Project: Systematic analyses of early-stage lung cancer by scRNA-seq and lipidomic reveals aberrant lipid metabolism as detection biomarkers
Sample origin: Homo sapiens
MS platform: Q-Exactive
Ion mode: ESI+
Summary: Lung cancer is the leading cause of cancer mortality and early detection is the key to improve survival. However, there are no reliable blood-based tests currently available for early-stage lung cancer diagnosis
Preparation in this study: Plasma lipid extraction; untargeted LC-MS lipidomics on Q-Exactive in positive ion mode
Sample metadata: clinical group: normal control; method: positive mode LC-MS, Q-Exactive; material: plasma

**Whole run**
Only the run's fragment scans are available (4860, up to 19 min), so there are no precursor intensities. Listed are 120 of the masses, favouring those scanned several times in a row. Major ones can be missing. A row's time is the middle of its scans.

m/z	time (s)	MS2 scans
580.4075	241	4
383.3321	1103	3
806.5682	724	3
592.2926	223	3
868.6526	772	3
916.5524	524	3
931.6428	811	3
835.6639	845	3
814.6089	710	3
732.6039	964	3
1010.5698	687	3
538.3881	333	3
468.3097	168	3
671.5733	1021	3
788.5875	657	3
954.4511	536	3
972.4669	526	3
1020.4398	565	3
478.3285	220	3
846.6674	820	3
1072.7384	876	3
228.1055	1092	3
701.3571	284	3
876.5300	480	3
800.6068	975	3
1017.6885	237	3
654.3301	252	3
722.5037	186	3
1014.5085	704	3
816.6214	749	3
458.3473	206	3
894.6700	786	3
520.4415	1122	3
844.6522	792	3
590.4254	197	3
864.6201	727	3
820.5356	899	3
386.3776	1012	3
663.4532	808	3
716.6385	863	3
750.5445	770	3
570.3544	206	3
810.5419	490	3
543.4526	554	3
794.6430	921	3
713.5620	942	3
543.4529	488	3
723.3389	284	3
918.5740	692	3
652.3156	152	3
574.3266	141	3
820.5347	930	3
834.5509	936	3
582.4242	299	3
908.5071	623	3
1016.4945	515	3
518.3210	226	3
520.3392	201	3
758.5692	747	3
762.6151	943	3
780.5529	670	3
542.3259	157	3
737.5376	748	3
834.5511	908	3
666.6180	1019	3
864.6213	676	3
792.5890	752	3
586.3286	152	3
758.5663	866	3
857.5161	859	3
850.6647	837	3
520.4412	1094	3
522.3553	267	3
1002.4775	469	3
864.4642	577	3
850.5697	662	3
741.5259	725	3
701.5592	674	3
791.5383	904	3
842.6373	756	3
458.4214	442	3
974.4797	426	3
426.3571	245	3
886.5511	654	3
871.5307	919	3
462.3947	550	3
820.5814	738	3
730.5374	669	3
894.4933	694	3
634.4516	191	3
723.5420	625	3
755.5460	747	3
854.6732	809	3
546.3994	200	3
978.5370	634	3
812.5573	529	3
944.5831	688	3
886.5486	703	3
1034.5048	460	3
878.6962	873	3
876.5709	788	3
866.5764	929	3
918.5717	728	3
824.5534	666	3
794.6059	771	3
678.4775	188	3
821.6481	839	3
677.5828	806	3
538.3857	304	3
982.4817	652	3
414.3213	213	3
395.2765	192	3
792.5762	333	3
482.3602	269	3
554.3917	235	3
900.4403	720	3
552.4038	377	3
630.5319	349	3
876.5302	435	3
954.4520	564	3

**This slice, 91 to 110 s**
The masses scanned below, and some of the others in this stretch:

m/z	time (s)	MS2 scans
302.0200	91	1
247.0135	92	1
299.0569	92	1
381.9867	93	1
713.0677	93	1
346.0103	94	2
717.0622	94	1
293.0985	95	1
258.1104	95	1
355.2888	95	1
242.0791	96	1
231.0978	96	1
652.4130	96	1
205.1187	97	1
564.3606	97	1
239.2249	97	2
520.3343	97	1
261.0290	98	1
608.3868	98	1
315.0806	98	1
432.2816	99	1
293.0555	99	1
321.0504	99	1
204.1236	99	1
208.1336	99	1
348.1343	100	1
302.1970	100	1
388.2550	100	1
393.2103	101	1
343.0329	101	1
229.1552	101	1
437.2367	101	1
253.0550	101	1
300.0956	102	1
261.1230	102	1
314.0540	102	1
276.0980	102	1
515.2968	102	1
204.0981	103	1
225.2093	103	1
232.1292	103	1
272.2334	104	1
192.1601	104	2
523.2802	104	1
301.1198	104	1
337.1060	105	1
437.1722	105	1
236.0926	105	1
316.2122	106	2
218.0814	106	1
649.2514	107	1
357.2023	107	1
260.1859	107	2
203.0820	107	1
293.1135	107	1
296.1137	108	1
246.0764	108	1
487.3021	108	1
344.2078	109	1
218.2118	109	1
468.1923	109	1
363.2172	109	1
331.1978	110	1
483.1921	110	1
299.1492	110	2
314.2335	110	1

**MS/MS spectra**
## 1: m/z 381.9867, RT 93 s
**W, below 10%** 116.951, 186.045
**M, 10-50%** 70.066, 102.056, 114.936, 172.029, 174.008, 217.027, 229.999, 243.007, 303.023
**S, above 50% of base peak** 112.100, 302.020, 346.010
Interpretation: Likely iron adduct ion: FeC13H12NO9+. (p = 0.62)

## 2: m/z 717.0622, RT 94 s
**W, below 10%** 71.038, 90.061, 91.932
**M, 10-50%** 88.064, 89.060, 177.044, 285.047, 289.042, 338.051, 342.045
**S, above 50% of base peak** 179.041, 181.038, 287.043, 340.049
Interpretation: By mass alone: 89.060 C4H9O2+. Possible markers: 89.060 (polyethylene glycol unit).

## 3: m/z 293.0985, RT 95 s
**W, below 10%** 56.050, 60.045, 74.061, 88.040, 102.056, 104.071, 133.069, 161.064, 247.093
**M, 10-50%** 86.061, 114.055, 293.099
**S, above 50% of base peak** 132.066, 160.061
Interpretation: Neutral formula C10H16N2O8 ([M+H]+); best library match EDTA, SMILES O=C(O)CN(CCN(CC(=O)O)CC(=O)O)CC(=O)O. (Carboxylic acids and derivatives).
Assigned peaks:
293.099 C10H17N2O8+ (precursor)
247.093 C9H15N2O6+ (CH2O2 lost)
160.061 C6H10NO4+ (piece *CCN(CC(=O)O)CC(=O)O)
132.066 C5H10NO3+ (C5H7NO5 lost)
114.055 C5H8NO2+ (C5H9NO6 lost)
104.071 C4H10NO2+ (C6H7NO6 lost)
102.056 C4H8NO2+ (C6H9NO6 lost)
88.040 C3H6NO2+
86.061 C4H8NO+
74.061 C3H8NO+
60.045 C2H6NO+
56.050 C3H6N+

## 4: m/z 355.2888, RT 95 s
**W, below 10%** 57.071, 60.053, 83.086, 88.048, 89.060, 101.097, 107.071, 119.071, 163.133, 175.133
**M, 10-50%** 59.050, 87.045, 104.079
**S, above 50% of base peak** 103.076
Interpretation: Ion C17H40NO6+, likely [M+NH4]+ of C17H36O6; structure open. The selected precursor is its M+1 isotope peak. (p = 0.74)

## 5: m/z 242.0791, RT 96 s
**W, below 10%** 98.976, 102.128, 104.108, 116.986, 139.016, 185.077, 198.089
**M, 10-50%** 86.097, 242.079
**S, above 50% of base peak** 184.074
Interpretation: By mass alone: 86.097 C5H12N+. Formula candidates: C7H17NO6P+, score 0.37.

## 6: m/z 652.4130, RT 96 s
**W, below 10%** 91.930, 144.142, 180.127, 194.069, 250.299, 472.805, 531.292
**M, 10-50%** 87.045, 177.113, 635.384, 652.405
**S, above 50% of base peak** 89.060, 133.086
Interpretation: Likely HO-PEG14-OH, OCCOCCOCCOCCOCCOCCOCCOCCOCCOCCOCCOCCOCCOCCO (C28H58O15, [M+NH4]+). (p = 0.83). Class: Organooxygen compounds.
Chance of each structure for C28H58O15 [M+NH4]+:
0.83 HO-PEG14-OH, OCCOCCOCCOCCOCCOCCOCCOCCOCCOCCOCCOCCOCCOCCO
0.17 something else
Assigned peaks:
635.384 C28H59O15+ (NH3 lost)
177.113 C8H17O4+ (piece *CCOCCOCCOCCO)
133.086 C6H13O3+ (piece *CCOCCOCCO)
89.060 C4H9O2+ (piece *CCOCCO)
87.045 C4H7O2+

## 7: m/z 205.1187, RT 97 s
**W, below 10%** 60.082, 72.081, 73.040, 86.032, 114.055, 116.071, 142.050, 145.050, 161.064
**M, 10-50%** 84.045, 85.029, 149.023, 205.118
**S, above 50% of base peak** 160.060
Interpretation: Neutral losses: C2H7N to 160.060. By mass alone: 116.071 C5H10NO2+, 85.029 C4H5O2+, 84.045 C4H6NO+. Possible markers: 85.029 (the acylcarnitine marker).

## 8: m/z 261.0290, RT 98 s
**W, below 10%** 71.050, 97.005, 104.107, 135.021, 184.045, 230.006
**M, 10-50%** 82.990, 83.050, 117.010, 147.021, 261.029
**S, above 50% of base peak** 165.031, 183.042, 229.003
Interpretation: Likely calcium adduct ion: CaC8H13O7+. (p = 0.67)

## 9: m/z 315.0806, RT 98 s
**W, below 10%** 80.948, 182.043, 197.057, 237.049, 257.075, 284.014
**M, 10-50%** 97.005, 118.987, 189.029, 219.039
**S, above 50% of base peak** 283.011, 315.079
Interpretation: Appears at about the same time as scan 3, and together they fit one molecule, C10H16N2O8, as [M+H]+ there and [M+Na]+ here. That would make the ion C10H16N2NaO8+.
Assigned peaks:
315.079 C10H16N2NaO8+ (precursor)
257.075 C8H14N2NaO6+ (C2H2O2 lost)
237.049 C8H10N2NaO5+ (C2H6O3 lost)
197.057 C8H9N2O4+
182.043 C6H9NNaO4+ (C4H7NO4 lost)
118.987 C3N2NaO2+ (C7H16O6 lost)

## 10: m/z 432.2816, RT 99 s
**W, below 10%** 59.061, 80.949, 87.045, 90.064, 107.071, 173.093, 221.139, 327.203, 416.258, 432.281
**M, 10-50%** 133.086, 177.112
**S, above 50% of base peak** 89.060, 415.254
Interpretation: Likely Nonaethylene glycol, OCCOCCOCCOCCOCCOCCOCCOCCOCCO (C18H38O10, [M+NH4]+). (p = 0.87). Class: Organooxygen compounds.
Chance of each structure for C18H38O10 [M+NH4]+:
0.87 Nonaethylene glycol, OCCOCCOCCOCCOCCOCCOCCOCCOCCO
0.13 something else
Assigned peaks:
432.281 C18H42NO10+ (precursor)
415.254 C18H39O10+ (NH3 lost)
177.112 C8H17O4+ (piece *CCOCCOCCOCCO)
133.086 C6H13O3+ (piece *CCOCCOCCO)
89.060 C4H9O2+ (piece *CCOCCO)
87.045 C4H7O2+

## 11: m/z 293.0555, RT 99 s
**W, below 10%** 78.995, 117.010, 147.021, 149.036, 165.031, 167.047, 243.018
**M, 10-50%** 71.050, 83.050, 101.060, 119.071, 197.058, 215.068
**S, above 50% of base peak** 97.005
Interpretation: Ion C7H19O8P2+, likely [M+H]+ of C7H18O8P2; structure open. (p = 0.89). Class: Organic phosphonic acids and derivatives. This scan alone may not settle the call.
Chance of each structure for C7H18O8P2 [M+H]+:
0.37 CP(=O)(O)OCC(CO)(CO)COP(C)(=O)O
0.63 something else
Assigned peaks:
243.018 C6H13O6P2+
197.058 C6H14O5P+ (CH5O3P lost)
167.047 C5H12O4P+ (C2H7O4P lost)
165.031 C5H10O4P+
149.036 C5H10O3P+
119.071 C5H11O3+ (C2H8O5P2 lost)
101.060 C5H9O2+
97.005 CH6O3P+ (C6H13O5P lost)
83.050 C5H7O+
71.050 C4H7O+

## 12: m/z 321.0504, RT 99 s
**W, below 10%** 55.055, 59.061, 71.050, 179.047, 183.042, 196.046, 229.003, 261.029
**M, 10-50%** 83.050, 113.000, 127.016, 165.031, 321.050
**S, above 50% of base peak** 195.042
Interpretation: Formula candidates: C10H14N2O8P+, score 0.09.

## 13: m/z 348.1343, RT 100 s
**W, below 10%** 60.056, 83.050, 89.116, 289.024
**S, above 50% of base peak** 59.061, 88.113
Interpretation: By mass alone: 88.113 C5H14N+, 59.061 C2H7N2+. Formula candidates: C20H18N3O3+, score 0.50. If right, neutral C20H17N3O3, [M+H]+.

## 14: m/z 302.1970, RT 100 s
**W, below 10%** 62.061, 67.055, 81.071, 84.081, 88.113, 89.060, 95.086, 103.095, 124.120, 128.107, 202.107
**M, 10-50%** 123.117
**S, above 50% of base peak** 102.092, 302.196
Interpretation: [M+H]+ of C15H27NO5; best candidate, uncertain: CC1(C)CC(OC(=O)CCC(=O)O)CC(C)(C)N1CCO. (p = 0.66).
Chance of each structure for C15H27NO5 [M+H]+:
0.66 CC1(C)CC(OC(=O)CCC(=O)O)CC(C)(C)N1CCO
0.05 CC1(C)CC(O)CC(C)(C)N1CCOC(=O)CCC(=O)O
0.04 CCON1C(C)(C)CC(OC(=O)CCC(=O)O)CC1(C)C
0.03 CC(O)N1C(C)(C)CC(OC(=O)CCC(=O)O)CC1(C)C
0.22 something else
Assigned peaks:
302.196 C15H28NO5+ (precursor)
123.117 C9H15+ (C6H13NO5 lost)
102.092 C5H12NO+
84.081 C5H10N+
81.071 C6H9+
62.061 C2H8NO+

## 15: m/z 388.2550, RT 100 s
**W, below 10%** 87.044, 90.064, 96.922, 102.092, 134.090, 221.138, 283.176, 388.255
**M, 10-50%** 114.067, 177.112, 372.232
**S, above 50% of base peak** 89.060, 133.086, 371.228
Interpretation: C16H34O9, seen as [M+NH4]+; assigned to Octaethylene glycol, OCCOCCOCCOCCOCCOCCOCCOCCO. (p = 0.90). Class: Organooxygen compounds.
Chance of each structure for C16H34O9 [M+NH4]+:
0.90 Octaethylene glycol, OCCOCCOCCOCCOCCOCCOCCOCCO
0.10 something else
Assigned peaks:
388.255 C16H38NO9+ (precursor)
371.228 C16H35O9+ (NH3 lost)
177.112 C8H17O4+ (piece *CCOCCOCCOCCO)
133.086 C6H13O3+ (piece *CCOCCOCCO)
89.060 C4H9O2+ (piece *CCOCCO)
87.044 C4H7O2+

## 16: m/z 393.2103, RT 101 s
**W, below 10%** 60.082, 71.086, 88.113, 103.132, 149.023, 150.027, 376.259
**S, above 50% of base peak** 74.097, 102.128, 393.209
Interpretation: Comes out with scan 15, and the two masses fit one molecule, C16H34O9, as [M+NH4]+ there and [M+Na]+ here. The ion is then C16H34NaO9+.

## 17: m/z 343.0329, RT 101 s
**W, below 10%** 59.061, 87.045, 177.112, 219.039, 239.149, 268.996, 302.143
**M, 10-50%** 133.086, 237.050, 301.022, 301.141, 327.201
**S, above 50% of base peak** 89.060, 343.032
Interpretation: Neutral losses: C2H2O to 301.022. By mass alone: 89.060 C4H9O2+, 87.045 C4H7O2+, 59.061 C2H7N2+. Possible markers: 89.060 (polyethylene glycol unit).

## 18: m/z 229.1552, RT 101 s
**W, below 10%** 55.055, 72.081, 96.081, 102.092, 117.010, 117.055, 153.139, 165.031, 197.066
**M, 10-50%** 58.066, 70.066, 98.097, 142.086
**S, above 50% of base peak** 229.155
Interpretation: Ion formula probably C11H21N2O3+. (p = 0.70).
Assigned peaks:
229.155 C11H21N2O3+ (precursor)
153.139 C9H17N2+ (C2H4O3 lost)
142.086 C7H12NO2+ (C4H9NO lost)
117.055 C5H9O3+ (C6H12N2 lost)
102.092 C5H12NO+ (C6H9NO2 lost)
98.097 C6H12N+ (C5H9NO3 lost)
96.081 C6H10N+ (C5H11NO3 lost)
72.081 C4H10N+ (C7H11NO3 lost)
70.066 C4H8N+ (C7H13NO3 lost)
58.066 C3H8N+ (C8H13NO3 lost)
55.055 C4H7+ (C7H14N2O3 lost)

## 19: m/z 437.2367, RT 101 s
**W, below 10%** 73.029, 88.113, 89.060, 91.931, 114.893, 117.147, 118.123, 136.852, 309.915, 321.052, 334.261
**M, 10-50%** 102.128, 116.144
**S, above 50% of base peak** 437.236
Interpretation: Elutes with scan 10, and the two masses fit one molecule, C18H38O10, as [M+NH4]+ there and [M+Na]+ here. That would make the ion C18H38NaO10+.

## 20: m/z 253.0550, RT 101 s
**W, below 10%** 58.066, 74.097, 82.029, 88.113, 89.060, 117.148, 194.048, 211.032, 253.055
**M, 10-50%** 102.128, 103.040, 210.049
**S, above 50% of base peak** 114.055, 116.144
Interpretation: Ion C7H10N4NaO5+, likely [M+Na]+ of C7H10N4O5; structure open. This ion alone may not settle the call. (p = 0.70).
Assigned peaks:
253.055 C7H10N4NaO5+ (precursor)
210.049 C6H9N3NaO4+ (HNCO lost)
114.055 C5H8NO2+ (C2H2N3NaO3 lost)
103.040 C4H7O3+ (C3H3N4NaO2 lost)
89.060 C4H9O2+ (C3HN4NaO3 lost)
82.029 C4H4NO+ (C3H6N3NaO4 lost)

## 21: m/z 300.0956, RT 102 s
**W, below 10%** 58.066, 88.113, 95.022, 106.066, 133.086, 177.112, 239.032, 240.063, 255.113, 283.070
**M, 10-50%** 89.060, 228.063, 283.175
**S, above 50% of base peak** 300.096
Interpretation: Ion formula probably C13H15N3NaO4+. (p = 0.57).
Assigned peaks:
300.096 C13H15N3NaO4+ (precursor)
283.070 C13H12N2NaO4+ (NH3 lost)
240.063 C12H11NNaO3+ (CH4N2O lost)
239.032 C12H8NaO4+ (CH7N3 lost)
228.063 C11H11NNaO3+ (C2H4N2O lost)
106.066 C7H8N+ (C6H7N2NaO4 lost)
95.022 C2H4N2NaO+
89.060 C4H9O2+
58.066 C3H8N+

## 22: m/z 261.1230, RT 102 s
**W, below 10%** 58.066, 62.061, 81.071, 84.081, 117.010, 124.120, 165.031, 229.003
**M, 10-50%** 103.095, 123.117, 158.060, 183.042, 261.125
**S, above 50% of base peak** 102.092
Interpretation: Ion formula probably C14H17N2O3+. This scan alone may not settle the call. (p = 0.79).
Assigned peaks:
261.125 C14H17N2O3+ (precursor)
165.031 C7H5N2O3+ (C7H12 lost)
158.060 C10H8NO+ (C4H9NO2 lost)
102.092 C5H12NO+ (C9H5NO2 lost)
84.081 C5H10N+ (C9H7NO3 lost)
81.071 C6H9+ (C8H8N2O3 lost)
62.061 C2H8NO+ (C12H9NO2 lost)
58.066 C3H8N+

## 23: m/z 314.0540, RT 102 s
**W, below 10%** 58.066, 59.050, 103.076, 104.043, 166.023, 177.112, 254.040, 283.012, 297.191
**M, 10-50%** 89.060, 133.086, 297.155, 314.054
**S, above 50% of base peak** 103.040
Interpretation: By mass alone: 103.040 C4H7O3+, 89.060 C4H9O2+, 59.050 C3H7O+. Possible markers: 89.060 (polyethylene glycol unit). Formula candidates: C11H13N3O6P+, score 0.27.

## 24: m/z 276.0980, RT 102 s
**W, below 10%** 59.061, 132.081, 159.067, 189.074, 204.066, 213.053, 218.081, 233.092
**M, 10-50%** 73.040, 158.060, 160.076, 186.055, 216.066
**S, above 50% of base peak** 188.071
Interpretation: Ion C13H14N3O4+, likely [M+H]+ of C13H13N3O4; structure open. (p = 0.78).
Assigned peaks:
233.092 C12H13N2O3+ (HNCO lost)
216.066 C12H10NO3+ (CH4N2O lost)
204.066 C11H10NO3+ (C2H4N2O lost)
188.071 C11H10NO2+ (C2H4N2O2 lost)
186.055 C11H8NO2+ (C2H6N2O2 lost)
160.076 C10H10NO+ (C3H4N2O3 lost)
159.067 C7H11O4+ (C6H3N3 lost)
158.060 C10H8NO+ (C3H6N2O3 lost)
132.081 C9H10N+ (C4H4N2O4 lost)
73.040 C2H5N2O+

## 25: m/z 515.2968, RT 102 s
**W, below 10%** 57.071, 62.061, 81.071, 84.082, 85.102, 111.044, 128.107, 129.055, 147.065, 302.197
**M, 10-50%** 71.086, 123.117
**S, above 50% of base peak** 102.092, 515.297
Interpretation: By mass alone: 85.102 C6H13+, 84.082 C5H10N+, 81.071 C6H9+, 71.086 C5H11+, 57.071 C4H9+.

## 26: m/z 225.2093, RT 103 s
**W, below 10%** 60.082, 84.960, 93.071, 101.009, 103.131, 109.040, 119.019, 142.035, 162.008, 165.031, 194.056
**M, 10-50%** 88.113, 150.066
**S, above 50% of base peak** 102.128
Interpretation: By mass alone: 102.128 C6H16N+, 88.113 C5H14N+, 60.082 C3H10N+.

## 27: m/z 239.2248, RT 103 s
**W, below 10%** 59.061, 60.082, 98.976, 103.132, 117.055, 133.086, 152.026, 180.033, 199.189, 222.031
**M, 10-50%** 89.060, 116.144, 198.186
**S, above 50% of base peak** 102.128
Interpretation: By mass alone: 116.144 C7H18N+, 102.128 C6H16N+.

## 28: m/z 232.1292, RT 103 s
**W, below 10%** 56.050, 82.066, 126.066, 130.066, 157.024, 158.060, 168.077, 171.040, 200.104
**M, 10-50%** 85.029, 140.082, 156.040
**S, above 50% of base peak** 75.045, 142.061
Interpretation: Ion formula probably C9H18N3O4+. (p = 0.53).
Assigned peaks:
200.104 C8H14N3O3+ (CH4O lost)
168.077 C7H10N3O2+
142.061 C5H8N3O2+ (C4H10O2 lost)
140.082 C6H10N3O+ (C3H8O3 lost)
126.066 C5H8N3O+ (C4H10O3 lost)
85.029 C4H5O2+ (C5H13N3O2 lost)
82.066 C5H8N+ (C4H10N2O4 lost)
75.045 C3H7O2+ (C6H11N3O2 lost)
56.050 C3H6N+ (C6H12N2O4 lost)

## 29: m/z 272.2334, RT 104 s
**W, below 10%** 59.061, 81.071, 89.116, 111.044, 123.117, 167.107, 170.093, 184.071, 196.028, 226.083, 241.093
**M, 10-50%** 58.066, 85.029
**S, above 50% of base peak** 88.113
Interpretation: By mass alone: 88.113 C5H14N+, 85.029 C4H5O2+, 59.061 C2H7N2+, 58.066 C3H8N+. Formula candidates: C14H30N3O2+, score 0.22.

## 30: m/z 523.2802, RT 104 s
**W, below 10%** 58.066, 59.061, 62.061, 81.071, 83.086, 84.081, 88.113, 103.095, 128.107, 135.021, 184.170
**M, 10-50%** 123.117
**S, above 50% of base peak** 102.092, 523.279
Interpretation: By mass alone: 88.113 C5H14N+, 84.081 C5H10N+, 81.071 C6H9+.

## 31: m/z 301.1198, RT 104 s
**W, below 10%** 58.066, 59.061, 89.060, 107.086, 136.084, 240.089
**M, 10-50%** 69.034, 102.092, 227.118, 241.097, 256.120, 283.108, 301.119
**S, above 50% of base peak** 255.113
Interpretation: Ion formula probably C16H17N2O4+. (p = 0.80).
Assigned peaks:
301.119 C16H17N2O4+ (precursor)
283.108 C16H15N2O3+ (H2O lost)
255.113 C15H15N2O2+ (CH2O2 lost)
241.097 C14H13N2O2+ (C2H4O2 lost)
227.118 C14H15N2O+ (C2H2O3 lost)
107.086 C8H11+ (C8H6N2O4 lost)
69.034 C4H5O+
59.061 C2H7N2+
58.066 C3H8N+

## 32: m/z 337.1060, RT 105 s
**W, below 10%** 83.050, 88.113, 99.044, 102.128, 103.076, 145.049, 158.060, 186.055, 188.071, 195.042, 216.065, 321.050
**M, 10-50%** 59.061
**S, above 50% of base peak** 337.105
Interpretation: By mass alone: 102.128 C6H16N+, 88.113 C5H14N+, 59.061 C2H7N2+. Formula candidates: C12H21N2O7S+, score 0.16.

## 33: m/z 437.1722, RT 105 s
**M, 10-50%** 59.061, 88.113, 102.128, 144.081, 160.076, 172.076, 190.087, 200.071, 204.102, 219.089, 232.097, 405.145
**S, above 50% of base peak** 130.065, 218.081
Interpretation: Reads as metal adduct ion. (p = 0.52)

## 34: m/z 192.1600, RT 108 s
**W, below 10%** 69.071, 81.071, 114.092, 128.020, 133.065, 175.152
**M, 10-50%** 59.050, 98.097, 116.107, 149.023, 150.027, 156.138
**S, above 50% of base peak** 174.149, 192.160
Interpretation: [M+H]+ of C9H21NO3; best candidate, uncertain: Triisopropanolamine, CC(O)CN(CC(C)O)CC(C)O. (p = 0.55). Class: Organonitrogen compounds.
Chance of each structure for C9H21NO3 [M+H]+:
0.55 Triisopropanolamine, CC(O)CN(CC(C)O)CC(C)O
0.05 1-[2-hydroxypropan-2-yl(1-hydroxypropyl)amino]propan-1-ol, CCC(O)N(C(O)CC)C(C)(C)O
0.40 something else
Assigned peaks:
192.160 C9H22NO3+ (precursor)
174.149 C9H20NO2+ (H2O lost)
156.138 C9H18NO+ (2 H2O lost)
116.107 C6H14NO+ (C3H8O2 lost)
114.092 C6H12NO+
98.097 C6H12N+
81.071 C6H9+
59.050 C3H7O+ (C6H15NO2 lost)

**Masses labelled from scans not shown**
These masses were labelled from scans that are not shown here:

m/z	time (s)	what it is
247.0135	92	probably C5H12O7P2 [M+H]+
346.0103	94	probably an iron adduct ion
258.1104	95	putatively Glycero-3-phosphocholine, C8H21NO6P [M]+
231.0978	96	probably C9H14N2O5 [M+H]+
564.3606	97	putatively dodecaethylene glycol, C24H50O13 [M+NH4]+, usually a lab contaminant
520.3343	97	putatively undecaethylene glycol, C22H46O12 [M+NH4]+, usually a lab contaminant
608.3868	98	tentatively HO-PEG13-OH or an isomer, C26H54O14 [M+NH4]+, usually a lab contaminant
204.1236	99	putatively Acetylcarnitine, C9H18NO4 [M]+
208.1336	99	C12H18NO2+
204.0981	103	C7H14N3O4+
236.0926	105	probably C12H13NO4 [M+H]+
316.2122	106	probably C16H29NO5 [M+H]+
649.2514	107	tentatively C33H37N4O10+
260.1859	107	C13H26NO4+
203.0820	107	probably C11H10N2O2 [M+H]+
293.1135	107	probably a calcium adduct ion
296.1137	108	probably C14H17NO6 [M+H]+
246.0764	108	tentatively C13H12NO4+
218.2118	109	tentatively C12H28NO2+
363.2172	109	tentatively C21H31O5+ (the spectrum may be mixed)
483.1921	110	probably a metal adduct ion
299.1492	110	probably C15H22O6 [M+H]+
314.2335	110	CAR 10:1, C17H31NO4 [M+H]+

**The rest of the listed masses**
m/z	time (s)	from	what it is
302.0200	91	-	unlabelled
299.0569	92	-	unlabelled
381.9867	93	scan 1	probably an iron adduct ion
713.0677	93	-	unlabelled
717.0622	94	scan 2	unlabelled
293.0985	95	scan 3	putatively EDTA, C10H16N2O8 [M+H]+, usually a lab contaminant
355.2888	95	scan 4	perhaps an isotope peak of C17H40NO6+
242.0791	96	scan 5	unlabelled
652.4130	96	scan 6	likely HO-PEG14-OH, C28H58O15 [M+NH4]+, usually a lab contaminant
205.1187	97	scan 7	unlabelled
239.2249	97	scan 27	unlabelled
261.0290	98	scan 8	probably a calcium adduct ion
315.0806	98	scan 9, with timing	probably [M+Na]+ of the molecule that gives 293.0985 (putatively EDTA), usually a lab contaminant
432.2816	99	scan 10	likely Nonaethylene glycol, C18H38O10 [M+NH4]+, usually a lab contaminant
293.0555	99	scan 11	probably C7H18O8P2 [M+H]+
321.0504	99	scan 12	unlabelled
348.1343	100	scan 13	unlabelled
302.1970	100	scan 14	tentatively CC1(C)CC(OC(=O)CCC(=O)O)CC(C)(C)N1CCO, C15H27NO5 [M+H]+, usually a lab contaminant
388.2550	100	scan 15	Octaethylene glycol, C16H34O9 [M+NH4]+, usually a lab contaminant
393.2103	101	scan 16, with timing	probably [M+Na]+ of the molecule that gives 388.2550 (Octaethylene glycol), usually a lab contaminant
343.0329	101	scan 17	unlabelled
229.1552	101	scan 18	tentatively C11H21N2O3+
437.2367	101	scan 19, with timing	probably [M+Na]+ of the molecule that gives 432.2816 (likely Nonaethylene glycol), usually a lab contaminant
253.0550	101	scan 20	probably C7H10N4O5 [M+Na]+
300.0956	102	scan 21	tentatively C13H15N3NaO4+
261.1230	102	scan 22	tentatively C14H17N2O3+
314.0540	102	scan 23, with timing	probably [M+K]+ of the molecule that gives 276.0980 (C13H13N3O4)
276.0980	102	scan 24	probably C13H13N3O4 [M+H]+
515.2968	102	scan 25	unlabelled
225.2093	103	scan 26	unlabelled
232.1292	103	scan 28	tentatively C9H18N3O4+
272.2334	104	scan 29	unlabelled
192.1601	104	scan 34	tentatively Triisopropanolamine, C9H21NO3 [M+H]+, usually a lab contaminant
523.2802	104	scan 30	unlabelled
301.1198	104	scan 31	tentatively C16H17N2O4+
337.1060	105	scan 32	unlabelled
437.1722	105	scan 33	probably a metal adduct ion
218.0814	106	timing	probably [M+H-H2O]+ of the molecule that gives 236.0926 (C12H13NO4)
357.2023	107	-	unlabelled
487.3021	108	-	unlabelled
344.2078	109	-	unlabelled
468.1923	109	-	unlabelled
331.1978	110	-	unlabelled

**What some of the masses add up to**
- At 95 s, 2 masses probably come from one molecule, putatively EDTA (C10H16N2O8), usually a lab contaminant: 293.0985 [M+H]+ and 315.0806 [M+Na]+.
- At 99 s, 2 masses probably come from one molecule, likely Nonaethylene glycol (C18H38O10), usually a lab contaminant: 432.2816 [M+NH4]+ and 437.2367 [M+Na]+.
- At 100 s, 2 masses probably come from one molecule, Octaethylene glycol (C16H34O9), usually a lab contaminant: 388.2550 [M+NH4]+ and 393.2103 [M+Na]+.
- At 102 s, 2 masses probably come from one molecule, C13H13N3O4: 276.0980 [M+H]+ and 314.0540 [M+K]+.
- At 105 s, 2 masses probably come from one molecule, C12H13NO4: 236.0926 [M+H]+ and 218.0814 [M+H-H2O]+.